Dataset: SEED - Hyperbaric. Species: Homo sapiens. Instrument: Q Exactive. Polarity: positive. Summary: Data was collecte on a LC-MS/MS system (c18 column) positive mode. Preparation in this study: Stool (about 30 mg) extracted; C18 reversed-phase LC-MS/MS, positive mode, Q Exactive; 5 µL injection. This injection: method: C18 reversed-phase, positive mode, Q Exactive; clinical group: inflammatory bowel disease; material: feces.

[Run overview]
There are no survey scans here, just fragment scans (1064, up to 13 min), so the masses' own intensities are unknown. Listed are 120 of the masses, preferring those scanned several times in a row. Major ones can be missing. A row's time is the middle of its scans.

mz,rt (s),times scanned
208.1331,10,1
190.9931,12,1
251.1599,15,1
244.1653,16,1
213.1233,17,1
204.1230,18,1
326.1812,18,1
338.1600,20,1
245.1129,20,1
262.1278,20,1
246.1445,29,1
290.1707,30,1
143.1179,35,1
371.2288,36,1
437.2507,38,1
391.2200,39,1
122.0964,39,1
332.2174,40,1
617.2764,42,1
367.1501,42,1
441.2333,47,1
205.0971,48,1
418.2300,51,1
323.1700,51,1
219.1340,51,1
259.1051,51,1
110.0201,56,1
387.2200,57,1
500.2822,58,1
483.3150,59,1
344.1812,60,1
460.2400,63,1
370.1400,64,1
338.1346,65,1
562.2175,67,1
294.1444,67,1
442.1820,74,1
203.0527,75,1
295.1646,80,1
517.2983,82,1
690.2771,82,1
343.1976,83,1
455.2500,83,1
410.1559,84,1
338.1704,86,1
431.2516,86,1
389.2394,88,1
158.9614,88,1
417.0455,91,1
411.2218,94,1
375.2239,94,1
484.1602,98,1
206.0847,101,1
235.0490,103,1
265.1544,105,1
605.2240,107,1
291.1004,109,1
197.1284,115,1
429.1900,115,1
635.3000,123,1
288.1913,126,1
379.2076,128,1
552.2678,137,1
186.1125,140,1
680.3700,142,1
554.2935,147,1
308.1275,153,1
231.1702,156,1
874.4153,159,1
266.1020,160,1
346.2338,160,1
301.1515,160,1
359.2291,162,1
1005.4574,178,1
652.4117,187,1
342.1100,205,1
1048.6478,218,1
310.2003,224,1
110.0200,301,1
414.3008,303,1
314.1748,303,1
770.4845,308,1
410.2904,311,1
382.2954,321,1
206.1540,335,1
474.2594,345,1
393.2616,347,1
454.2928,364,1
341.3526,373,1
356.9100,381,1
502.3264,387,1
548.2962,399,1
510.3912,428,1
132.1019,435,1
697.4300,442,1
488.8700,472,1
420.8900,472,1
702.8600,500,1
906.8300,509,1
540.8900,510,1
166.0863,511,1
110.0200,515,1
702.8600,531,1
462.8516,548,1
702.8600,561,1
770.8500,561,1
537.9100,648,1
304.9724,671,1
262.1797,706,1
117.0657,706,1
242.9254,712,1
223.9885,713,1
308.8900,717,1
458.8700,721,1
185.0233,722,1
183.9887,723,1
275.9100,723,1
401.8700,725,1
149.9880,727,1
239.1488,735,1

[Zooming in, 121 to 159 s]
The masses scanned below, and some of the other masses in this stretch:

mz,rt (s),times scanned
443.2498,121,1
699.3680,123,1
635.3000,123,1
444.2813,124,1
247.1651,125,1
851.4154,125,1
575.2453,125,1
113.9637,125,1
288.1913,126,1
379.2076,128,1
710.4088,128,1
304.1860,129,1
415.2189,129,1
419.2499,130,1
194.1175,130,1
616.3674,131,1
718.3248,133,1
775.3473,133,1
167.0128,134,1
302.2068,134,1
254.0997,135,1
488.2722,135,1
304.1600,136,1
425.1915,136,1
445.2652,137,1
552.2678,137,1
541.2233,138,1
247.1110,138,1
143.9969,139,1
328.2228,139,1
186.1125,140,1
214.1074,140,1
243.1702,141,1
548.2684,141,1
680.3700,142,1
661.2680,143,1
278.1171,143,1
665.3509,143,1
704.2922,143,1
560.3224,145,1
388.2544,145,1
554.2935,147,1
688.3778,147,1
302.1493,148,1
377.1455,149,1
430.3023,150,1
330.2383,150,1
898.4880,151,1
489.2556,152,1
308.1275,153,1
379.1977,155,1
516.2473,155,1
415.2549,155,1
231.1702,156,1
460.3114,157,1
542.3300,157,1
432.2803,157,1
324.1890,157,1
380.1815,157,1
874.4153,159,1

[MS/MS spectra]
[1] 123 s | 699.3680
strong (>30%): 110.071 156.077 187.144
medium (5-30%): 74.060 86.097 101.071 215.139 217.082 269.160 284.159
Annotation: Ion C30H51N8O11+, likely [M+H]+ of C30H50N8O11; structure open. Confidence 0.99.
Fragment ions: 74.060 = C3H8NO+ | 86.097 = C5H12N+ | 101.071 = C4H9N2O+ | 110.071 = C5H8N3+ | 156.077 = C6H10N3O2+ | 187.144 = C9H19N2O2+ | 215.139 = C10H19N2O3+ | 217.082 = C8H13N2O5+

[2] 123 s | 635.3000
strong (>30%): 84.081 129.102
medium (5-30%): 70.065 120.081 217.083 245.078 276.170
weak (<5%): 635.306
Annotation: The ion is C29H43N6O10+. Confidence 0.97. Class: Polypeptides.
Fragment ions: 70.065 = C4H8N+ | 84.081 = C5H10N+ | 120.081 = C8H10N+ | 129.102 = C6H13N2O+ | 217.083 = C9H9N6O+ | 276.170 = C15H22N3O2+ | 635.306 = precursor

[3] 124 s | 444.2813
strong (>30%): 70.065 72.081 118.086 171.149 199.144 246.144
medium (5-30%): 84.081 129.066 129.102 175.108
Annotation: Ion C20H38N5O6+, likely [M+H]+ of C20H37N5O6; structure open. Confidence 0.99. Class: Polypeptides.
Fragment ions: 70.065 = C4H8N+ | 72.081 = C4H10N+ | 84.081 = C5H10N+ | 118.086 = C5H12NO2+ | 129.066 = C5H9N2O2+ | 129.102 = C6H13N2O+ | 171.149 = C9H19N2O+ | 175.108 = C7H15N2O3+ | 199.144 = C10H19N2O2+ | 246.144 = C10H20N3O4+
Structure candidates for C20H37N5O6 [M+H]+, most likely first: CC(NC(=O)C(NC(=O)C(N)C(C)C)C(C)C)C(=O)NCC(=O)NC(C(=O)O)C(C)C (in silico), p=21% | none of these, p=79%

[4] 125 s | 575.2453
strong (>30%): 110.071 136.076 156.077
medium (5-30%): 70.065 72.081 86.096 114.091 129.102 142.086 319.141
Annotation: Ion C26H35N6O9+, likely [M+H]+ of C26H34N6O9; structure open. Confidence 0.99. Class: Polypeptides.
Fragment ions: 70.065 = C4H8N+ | 72.081 = C4H10N+ | 86.096 = C5H12N+ | 110.071 = C5H8N3+ | 114.091 = C6H12NO+ | 129.102 = C6H13N2O+ | 136.076 = C8H10NO+ | 142.086 = C7H12NO2+ | 156.077 = C6H10N3O2+ | 319.141 = C15H19N4O4+
Structure candidates for C26H34N6O9 [M+H]+, most likely first: CC(=O)NC(C(=O)NC(CC(=O)O)C(=O)NC(Cc1ccc(O)cc1)C(=O)NC(Cc1cnc[nH]1)C(=O)O)C(C)C (in silico), p=11% | none of these, p=89%

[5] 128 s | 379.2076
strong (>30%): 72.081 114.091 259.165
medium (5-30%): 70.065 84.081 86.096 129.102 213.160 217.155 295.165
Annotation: Ion C16H31N2O8+, likely [M+H]+ of C16H30N2O8; structure open. Confidence 0.98. Class: Carboxylic acids and derivatives.
Fragment ions: 70.065 = C4H8N+ | 72.081 = C4H10N+ | 84.081 = C5H10N+ | 86.096 = C5H12N+ | 114.091 = C6H12NO+ | 129.102 = C6H13N2O+ | 213.160 = C11H21N2O2+ | 217.155 = C10H21N2O3+ | 259.165 = C12H23N2O4+ | 295.165 = C15H23N2O4+

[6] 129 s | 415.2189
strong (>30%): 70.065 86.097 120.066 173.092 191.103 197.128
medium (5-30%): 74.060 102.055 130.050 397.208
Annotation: Ion C18H31N4O7+, likely [M+H]+ of C18H30N4O7; structure open. Confidence 0.89. Class: Polypeptides.
Fragment ions: 70.065 = C4H8N+ | 74.060 = C3H8NO+ | 86.097 = C5H12N+ | 102.055 = C4H8NO2+ | 120.066 = C4H10NO3+ | 130.050 = C5H8NO3+ | 173.092 = C7H13N2O3+ | 191.103 = C7H15N2O4+ | 197.128 = C10H17N2O2+ | 397.208 = C18H29N4O6+

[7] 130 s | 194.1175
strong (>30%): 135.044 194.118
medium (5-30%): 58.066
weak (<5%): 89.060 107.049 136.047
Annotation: [M]+ of C11H16NO2; best candidate, uncertain: (4-carboxyphenyl)methyl-trimethylazanium, C[N+](C)(C)Cc1ccc(C(=O)O)cc1. Confidence 0.57.
Fragment ions: 58.066 = C3H8N+ | 107.049 = C7H7O+ | 135.044 = C8H7O2+ | 194.118 = precursor
Structure candidates for C11H16NO2 [M]+, most likely first: (4-carboxyphenyl)methyl-trimethylazanium, C[N+](C)(C)Cc1ccc(C(=O)O)cc1, p=57% | (3-carboxyphenyl)methyl-trimethylazanium, C[N+](C)(C)Cc1cccc(C(=O)O)c1, p=6% | none of these, p=37%

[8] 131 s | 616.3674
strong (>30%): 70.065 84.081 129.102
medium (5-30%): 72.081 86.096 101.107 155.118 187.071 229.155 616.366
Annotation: Best ion formula, uncertain: C27H50N7O9+. Confidence 0.59.
Fragment ions: 70.065 = C4H8N+ | 72.081 = C4H10N+ | 84.081 = C5H10N+ | 86.096 = C5H12N+ | 101.107 = C5H13N2+ | 129.102 = C6H13N2O+ | 155.118 = C8H15N2O+ | 187.071 = C7H11N2O4+ | 229.155 = C11H21N2O3+ | 616.366 = precursor

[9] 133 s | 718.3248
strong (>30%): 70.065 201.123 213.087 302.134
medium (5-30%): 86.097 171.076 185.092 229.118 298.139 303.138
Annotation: Ion C29H48N7O14+, likely [M+H]+ of C29H47N7O14; structure open. Confidence 0.99. Class: Polypeptides.
Fragment ions: 70.065 = C4H8N+ | 86.097 = C5H12N+ | 171.076 = C7H11N2O3+ | 185.092 = C8H13N2O3+ | 201.123 = C9H17N2O3+ | 213.087 = C9H13N2O4+ | 229.118 = C10H17N2O4+ | 298.139 = C13H20N3O5+ | 302.134 = C12H20N3O6+
Structure candidates for C29H47N7O14 [M+H]+, most likely first: CC(C)CC(NC(=O)C(N)CC(=O)O)C(=O)NC(CO)C(=O)NC(C(=O)N1CCCC1C(=O)NC(CC(=O)O)C(=O)NC(C)C(=O)O)C(C)O (in silico), p=14% | none of these, p=86%

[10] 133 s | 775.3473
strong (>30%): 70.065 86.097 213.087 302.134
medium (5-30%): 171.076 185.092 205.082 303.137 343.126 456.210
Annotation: Ion C31H51N8O15+, likely [M+H]+ of C31H50N8O15; structure open. Confidence 0.80.
Fragment ions: 70.065 = C4H8N+ | 86.097 = C5H12N+ | 171.076 = C7H11N2O3+ | 185.092 = C8H13N2O3+ | 205.082 = C7H13N2O5+ | 213.087 = C9H13N2O4+ | 302.134 = C12H20N3O6+

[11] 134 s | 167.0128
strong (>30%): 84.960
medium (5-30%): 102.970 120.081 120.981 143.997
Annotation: Reads as calcium adduct ion (CaC5H7N2O2+). Confidence 0.86.

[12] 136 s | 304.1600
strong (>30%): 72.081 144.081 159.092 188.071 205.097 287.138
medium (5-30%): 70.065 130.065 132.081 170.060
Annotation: Low-mass fragments fit 159.092 C10H11N2+, 72.081 C4H10N+, 70.065 C4H8N+.

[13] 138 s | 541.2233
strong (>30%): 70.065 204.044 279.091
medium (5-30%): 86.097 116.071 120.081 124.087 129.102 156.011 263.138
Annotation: Low-mass fragments fit 129.102 C6H13N2O+, 124.087 C6H10N3+, 120.081 C8H10N+, 116.071 C5H10NO2+, 86.097 C5H12N+, 70.065 C4H8N+.

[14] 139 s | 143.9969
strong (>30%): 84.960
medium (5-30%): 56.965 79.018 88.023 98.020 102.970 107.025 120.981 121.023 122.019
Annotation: Reads as inorganic or metal-containing ion. Confidence 0.80.

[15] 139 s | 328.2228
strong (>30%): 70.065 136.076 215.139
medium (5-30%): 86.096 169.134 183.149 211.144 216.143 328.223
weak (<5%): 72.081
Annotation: [M+H]+ of C16H29N3O4; a weak lead is Ile-Pro-Val, CCC(C)C(N)C(=O)N1CCCC1C(=O)NC(C(=O)O)C(C)C or something close to it. Confidence 0.52.
Fragment ions: 70.065 = C4H8N+ | 72.081 = C4H10N+ | 86.096 = C5H12N+ | 136.076 = C8H10NO+ | 169.134 = C9H17N2O+ | 183.149 = C10H19N2O+ | 211.144 = C11H19N2O2+ | 215.139 = C10H19N2O3+ | 328.223 = precursor

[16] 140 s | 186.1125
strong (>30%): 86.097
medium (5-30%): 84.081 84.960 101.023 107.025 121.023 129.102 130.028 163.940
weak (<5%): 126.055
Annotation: Ion C9H16NO3+, likely [M+H]+ of C9H15NO3; structure open. Confidence 0.82. Class: Carboxylic acids and derivatives.
Fragment ions: 84.081 = C5H10N+ | 86.097 = C5H12N+ | 101.023 = C4H5O3+ | 126.055 = C6H8NO2+

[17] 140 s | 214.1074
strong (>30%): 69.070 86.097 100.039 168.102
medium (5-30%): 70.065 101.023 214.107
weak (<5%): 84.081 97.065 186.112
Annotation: Likely 2-(3-carboxypropanoylamino)-3-methylpentanoic acid, CCC(C)C(NC(=O)CCC(=O)O)C(=O)O or a close isomer (C10H17NO5, [M+H-H2O]+). Confidence 0.85. Class: Carboxylic acids and derivatives.
Fragment ions: 69.070 = C5H9+ | 70.065 = C4H8N+ | 84.081 = C5H10N+ | 86.097 = C5H12N+ | 97.065 = C6H9O+ | 100.039 = C4H6NO2+ | 101.023 = C4H5O3+ | 168.102 = C9H14NO2+ | 186.112 = C9H16NO3+ | 214.107 = precursor

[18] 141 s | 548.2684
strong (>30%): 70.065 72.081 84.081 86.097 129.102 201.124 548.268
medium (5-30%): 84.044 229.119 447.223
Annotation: Low-mass fragments fit 129.102 C6H13N2O+, 86.097 C5H12N+, 84.081 C5H10N+, 84.044 C4H6NO+, 72.081 C4H10N+, 70.065 C4H8N+.

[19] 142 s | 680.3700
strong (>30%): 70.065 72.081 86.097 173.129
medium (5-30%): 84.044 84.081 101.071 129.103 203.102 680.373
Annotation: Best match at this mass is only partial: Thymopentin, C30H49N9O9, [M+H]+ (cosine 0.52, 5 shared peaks). Low-mass fragments fit 129.103 C6H13N2O+, 101.071 C4H9N2O+, 86.097 C5H12N+, 84.081 C5H10N+, 84.044 C4H6NO+, 72.081 C4H10N+, 70.065 C4H8N+.

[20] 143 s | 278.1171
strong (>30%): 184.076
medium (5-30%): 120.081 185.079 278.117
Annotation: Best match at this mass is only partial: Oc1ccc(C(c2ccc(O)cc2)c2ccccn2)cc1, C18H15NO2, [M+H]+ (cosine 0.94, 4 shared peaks). Ranked ion formulas (unconfirmed): C18H16NO2+, score 0.80; C10H20N3O4S+, score 0.16. The first would be C18H15NO2 as [M+H]+. Under C18H16NO2+: assigned ions: 184.076 C12H10NO+, 120.081 C8H10N+.

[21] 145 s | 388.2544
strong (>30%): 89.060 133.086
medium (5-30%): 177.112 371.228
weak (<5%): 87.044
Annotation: [M+NH4]+ of C16H34O9; best candidate, uncertain: Octaethylene glycol, OCCOCCOCCOCCOCCOCCOCCOCCO. Confidence 0.52. Class: Organooxygen compounds.
Fragment ions: 89.060 = C4H9O2+ | 133.086 = C6H13O3+ | 177.112 = C8H17O4+ | 371.228 = C16H35O9+
Structure candidates for C16H34O9 [M+NH4]+, most likely first: Octaethylene glycol, OCCOCCOCCOCCOCCOCCOCCOCCO, p=52% | none of these, p=48%

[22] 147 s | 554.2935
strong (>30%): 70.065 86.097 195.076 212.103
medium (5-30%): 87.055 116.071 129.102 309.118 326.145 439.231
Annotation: Best ion formula, uncertain: C24H40N7O8+. Confidence 0.54.
Fragment ions: 70.065 = C4H8N+ | 86.097 = C5H12N+ | 87.055 = C3H7N2O+ | 116.071 = C5H10NO2+ | 129.102 = C6H13N2O+ | 195.076 = C9H11N2O3+ | 212.103 = C9H14N3O3+ | 326.145 = C13H20N5O5+

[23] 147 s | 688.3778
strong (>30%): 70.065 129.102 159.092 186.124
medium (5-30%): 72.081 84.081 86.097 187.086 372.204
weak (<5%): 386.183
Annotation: Best ion formula, uncertain: C32H50N9O8+. Confidence 0.55.
Fragment ions: 70.065 = C4H8N+ | 72.081 = C4H10N+ | 84.081 = C5H10N+ | 86.097 = C5H12N+ | 129.102 = C6H13N2O+ | 159.092 = C10H11N2+ | 186.124 = C8H16N3O2+ | 187.086 = C11H11N2O+ | 372.204 = C19H26N5O3+ | 386.183 = C19H24N5O4+

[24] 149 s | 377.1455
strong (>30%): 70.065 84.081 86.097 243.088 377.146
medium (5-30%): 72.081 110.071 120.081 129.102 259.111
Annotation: [M+H]+ of C17H20N4O6, probably Riboflavin, Cc1cc2nc3c(=O)[nH]c(=O)nc-3n(CC(O)C(O)C(O)CO)c2cc1C. Confidence 0.85. Class: Pteridines and derivatives.
Fragment ions: 70.065 = C4H8N+ | 72.081 = C4H10N+ | 84.081 = C5H10N+ | 86.097 = C5H12N+ | 110.071 = C5H8N3+ | 120.081 = C8H10N+ | 129.102 = C6H13N2O+ | 243.088 = C12H11N4O2+ (piece *n1c2nc(=O)[nH]c(=O)c-2nc2cc(C)c(C)cc21) | 377.146 = precursor
Structure candidates for C17H20N4O6 [M+H]+, most likely first: Riboflavin, Cc1cc2nc3c(=O)[nH]c(=O)nc-3n(CC(O)C(O)C(O)CO)c2cc1C, p=85% | none of these, p=15%

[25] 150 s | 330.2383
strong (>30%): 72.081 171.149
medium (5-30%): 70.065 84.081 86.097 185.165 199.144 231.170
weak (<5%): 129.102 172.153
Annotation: Ion C16H32N3O4+, likely [M+H]+ of C16H31N3O4; structure open. Confidence 0.99.
Fragment ions: 70.065 = C4H8N+ | 72.081 = C4H10N+ | 84.081 = C5H10N+ | 86.097 = C5H12N+ | 129.102 = C6H13N2O+ | 171.149 = C9H19N2O+ | 185.165 = C10H21N2O+ | 199.144 = C10H19N2O2+ | 231.170 = C11H23N2O3+
Structure candidates for C16H31N3O4 [M+H]+, most likely first: Val-Val-Leu, CC(C)CC(NC(=O)C(NC(=O)C(N)C(C)C)C(C)C)C(=O)O, p=29% | Val-Val-Ile, CCC(C)C(NC(=O)C(NC(=O)C(N)C(C)C)C(C)C)C(=O)O, p=18% | none of these, p=53%

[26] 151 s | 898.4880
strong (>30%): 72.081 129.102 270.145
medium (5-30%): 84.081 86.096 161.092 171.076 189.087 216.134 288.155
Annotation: Low-mass fragments fit 171.076 C7H11N2O3+, 161.092 C6H13N2O3+, 129.102 C6H13N2O+, 86.096 C5H12N+, 84.081 C5H10N+, 72.081 C4H10N+.

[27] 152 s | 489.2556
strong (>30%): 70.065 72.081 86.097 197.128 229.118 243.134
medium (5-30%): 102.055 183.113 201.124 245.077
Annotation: Ion C21H37N4O9+, likely [M+H]+ of C21H36N4O9; structure open. Confidence 0.89. Class: Polypeptides.
Fragment ions: 70.065 = C4H8N+ | 72.081 = C4H10N+ | 86.097 = C5H12N+ | 102.055 = C4H8NO2+ | 183.113 = C9H15N2O2+ | 197.128 = C10H17N2O2+ | 201.124 = C9H17N2O3+ | 229.118 = C10H17N2O4+ | 243.134 = C11H19N2O4+ | 245.077 = C9H13N2O6+

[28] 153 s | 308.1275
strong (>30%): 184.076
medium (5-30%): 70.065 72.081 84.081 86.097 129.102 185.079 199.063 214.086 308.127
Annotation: Ranked ion formulas (unconfirmed): C19H18NO3+, score 0.82; C11H22N3O5S+, score 0.10. The first would be C19H17NO3 as [M+H]+. Under C19H18NO3+: peaks explained: 214.086 C13H12NO2+, 184.076 C12H10NO+, 84.081 C5H10N+, 72.081 C4H10N+, 70.065 C4H8N+.

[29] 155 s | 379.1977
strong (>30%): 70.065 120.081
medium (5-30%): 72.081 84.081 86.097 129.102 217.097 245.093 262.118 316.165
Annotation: [M+H]+ of C18H26N4O5; a weak lead is Phe-Asn-Val, CC(C)C(NC(=O)C(CC(N)=O)NC(=O)C(N)Cc1ccccc1)C(=O)O or something close to it. Confidence 0.68. Class: Polypeptides. This scan alone may not settle the call.
Fragment ions: 70.065 = C4H8N+ | 72.081 = C4H10N+ | 84.081 = C5H10N+ | 86.097 = C5H12N+ | 120.081 = C8H10N+ | 129.102 = C6H13N2O+ | 217.097 = C12H13N2O2+ | 245.093 = C13H13N2O3+ | 262.118 = C13H16N3O3+ | 316.165 = C17H22N3O3+

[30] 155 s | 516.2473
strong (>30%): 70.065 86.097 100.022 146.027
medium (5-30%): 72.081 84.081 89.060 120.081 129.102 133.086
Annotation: Low-mass fragments fit 133.086 C6H13O3+, 120.081 C8H10N+, 89.060 C4H9O2+, 86.097 C5H12N+, 84.081 C5H10N+, 72.081 C4H10N+, 70.065 C4H8N+.

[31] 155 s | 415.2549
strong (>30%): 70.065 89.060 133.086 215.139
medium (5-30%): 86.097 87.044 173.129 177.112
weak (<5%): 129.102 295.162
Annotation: Ranked ion formulas (unconfirmed): C19H35N4O6+, score 0.31. Low-mass fragments fit 173.129 C8H17N2O2+, 133.086 C6H13O3+, 89.060 C4H9O2+, 87.044 C4H7O2+, 86.097 C5H12N+, 70.065 C4H8N+.

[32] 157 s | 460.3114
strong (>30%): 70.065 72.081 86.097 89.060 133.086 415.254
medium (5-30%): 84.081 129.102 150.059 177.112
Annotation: Best ion formula, uncertain: C20H46NO10+. Confidence 0.88. Class: Organooxygen compounds. This scan alone may not settle the call.
Fragment ions: 89.060 = C4H9O2+ | 133.086 = C6H13O3+ | 177.112 = C8H17O4+ | 415.254 = C18H39O10+

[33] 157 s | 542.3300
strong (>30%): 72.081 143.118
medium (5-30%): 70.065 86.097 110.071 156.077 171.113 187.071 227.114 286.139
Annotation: Best ion formula, uncertain: C24H44N7O7+. Another ion of the same compound would help confirm this. Confidence 0.63.
Fragment ions: 70.065 = C4H8N+ | 72.081 = C4H10N+ | 86.097 = C5H12N+ | 110.071 = C5H8N3+ | 143.118 = C7H15N2O+ | 156.077 = C6H10N3O2+ | 171.113 = C8H15N2O2+ | 187.071 = C7H11N2O4+ | 227.114 = C9H15N4O3+ | 286.139 = C12H20N3O5+

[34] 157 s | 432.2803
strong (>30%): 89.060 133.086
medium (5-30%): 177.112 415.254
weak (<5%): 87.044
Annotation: [M+NH4]+ of C18H38O10, probably Nonaethylene glycol, OCCOCCOCCOCCOCCOCCOCCOCCOCCO. Confidence 0.88. Class: Organooxygen compounds.
Fragment ions: 87.044 = C4H7O2+ | 89.060 = C4H9O2+ (piece *CCOCCO) | 133.086 = C6H13O3+ (piece *CCOCCOCCO) | 177.112 = C8H17O4+ (piece *CCOCCOCCOCCO) | 415.254 = C18H39O10+
Structure candidates for C18H38O10 [M+NH4]+, most likely first: Nonaethylene glycol, OCCOCCOCCOCCOCCOCCOCCOCCOCCO, p=88% | none of these, p=12%

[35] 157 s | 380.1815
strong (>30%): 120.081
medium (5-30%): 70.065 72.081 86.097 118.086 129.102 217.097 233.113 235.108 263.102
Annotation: [M+H]+ of C18H25N3O6; a weak lead is Phe-Asp-Val, CC(C)C(NC(=O)C(CC(=O)O)NC(=O)C(N)Cc1ccccc1)C(=O)O or something close to it. Confidence 0.67. Class: Carboxylic acids and derivatives.
Fragment ions: 70.065 = C4H8N+ | 72.081 = C4H10N+ | 86.097 = C5H12N+ | 118.086 = C5H12NO2+ | 120.081 = C8H10N+ | 129.102 = C6H13N2O+ | 217.097 = C12H13N2O2+ | 233.113 = C9H17N2O5+ | 235.108 = C12H15N2O3+ | 263.102 = C13H15N2O4+

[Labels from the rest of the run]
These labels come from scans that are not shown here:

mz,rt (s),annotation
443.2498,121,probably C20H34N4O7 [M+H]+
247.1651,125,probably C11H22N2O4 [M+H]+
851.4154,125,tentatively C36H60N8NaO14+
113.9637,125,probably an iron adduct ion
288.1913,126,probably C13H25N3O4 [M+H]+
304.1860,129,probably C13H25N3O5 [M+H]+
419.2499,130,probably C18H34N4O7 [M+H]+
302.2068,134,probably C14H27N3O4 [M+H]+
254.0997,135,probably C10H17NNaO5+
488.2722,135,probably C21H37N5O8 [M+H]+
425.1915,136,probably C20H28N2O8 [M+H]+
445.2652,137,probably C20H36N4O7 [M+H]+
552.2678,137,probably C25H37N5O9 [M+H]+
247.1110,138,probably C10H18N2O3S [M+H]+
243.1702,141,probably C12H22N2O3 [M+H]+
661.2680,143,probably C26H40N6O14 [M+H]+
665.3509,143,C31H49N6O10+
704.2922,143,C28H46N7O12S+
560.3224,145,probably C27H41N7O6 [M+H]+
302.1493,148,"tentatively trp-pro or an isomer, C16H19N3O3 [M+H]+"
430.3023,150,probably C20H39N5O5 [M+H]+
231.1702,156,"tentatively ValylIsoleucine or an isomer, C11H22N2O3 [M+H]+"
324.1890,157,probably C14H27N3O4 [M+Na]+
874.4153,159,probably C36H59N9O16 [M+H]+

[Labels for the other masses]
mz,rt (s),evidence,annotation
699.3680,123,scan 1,probably C30H50N8O11 [M+H]+
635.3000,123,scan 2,C29H43N6O10+
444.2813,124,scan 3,probably C20H37N5O6 [M+H]+
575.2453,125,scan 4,probably C26H34N6O9 [M+H]+
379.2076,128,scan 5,probably C16H30N2O8 [M+H]+
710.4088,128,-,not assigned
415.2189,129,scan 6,probably C18H30N4O7 [M+H]+
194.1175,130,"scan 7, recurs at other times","tentatively (4-carboxyphenyl)methyl-trimethylazanium, C11H16NO2 [M]+, usually a lab contaminant (perhaps background, or a peak's tail)"
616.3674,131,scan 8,tentatively C27H50N7O9+
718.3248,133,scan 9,probably C29H47N7O14 [M+H]+
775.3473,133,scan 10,probably C31H50N8O15 [M+H]+
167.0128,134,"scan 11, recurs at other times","probably a calcium adduct ion (perhaps background, or a peak's tail)"
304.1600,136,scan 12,not assigned
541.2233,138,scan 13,not assigned
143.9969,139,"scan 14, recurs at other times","probably an inorganic or metal-containing ion (perhaps background, or a peak's tail)"
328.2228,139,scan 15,"tentatively Ile-Pro-Val or an isomer, C16H29N3O4 [M+H]+"
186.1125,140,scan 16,probably C9H15NO3 [M+H]+
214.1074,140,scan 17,"likely 2-(3-carboxypropanoylamino)-3-methylpentanoic acid or an isomer, C10H17NO5 [M+H-H2O]+"
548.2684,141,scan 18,not assigned
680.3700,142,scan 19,not assigned
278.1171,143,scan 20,not assigned
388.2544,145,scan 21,"tentatively Octaethylene glycol, C16H34O9 [M+NH4]+, usually a lab contaminant"
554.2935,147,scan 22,tentatively C24H40N7O8+
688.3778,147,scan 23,tentatively C32H50N9O8+
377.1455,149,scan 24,"likely Riboflavin, C17H20N4O6 [M+H]+"
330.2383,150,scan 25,probably C16H31N3O4 [M+H]+
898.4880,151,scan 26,not assigned
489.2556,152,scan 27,probably C21H36N4O9 [M+H]+
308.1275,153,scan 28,not assigned
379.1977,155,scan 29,"tentatively Phe-Asn-Val or an isomer, C18H26N4O5 [M+H]+"
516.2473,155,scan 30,not assigned
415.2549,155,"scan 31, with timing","probably [M+H]+ of the molecule that gives 432.2803 (likely Nonaethylene glycol), usually a lab contaminant"
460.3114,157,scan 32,tentatively C20H46NO10+
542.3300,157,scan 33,tentatively C24H44N7O7+
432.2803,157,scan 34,"likely Nonaethylene glycol, C18H38O10 [M+NH4]+, usually a lab contaminant"
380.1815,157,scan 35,"tentatively Phe-Asp-Val or an isomer, C18H25N3O6 [M+H]+"

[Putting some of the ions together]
- At 157 s, 2 masses probably come from one molecule, likely Nonaethylene glycol (C18H38O10), usually a lab contaminant: 432.2803 [M+NH4]+ and 415.2549 [M+H]+.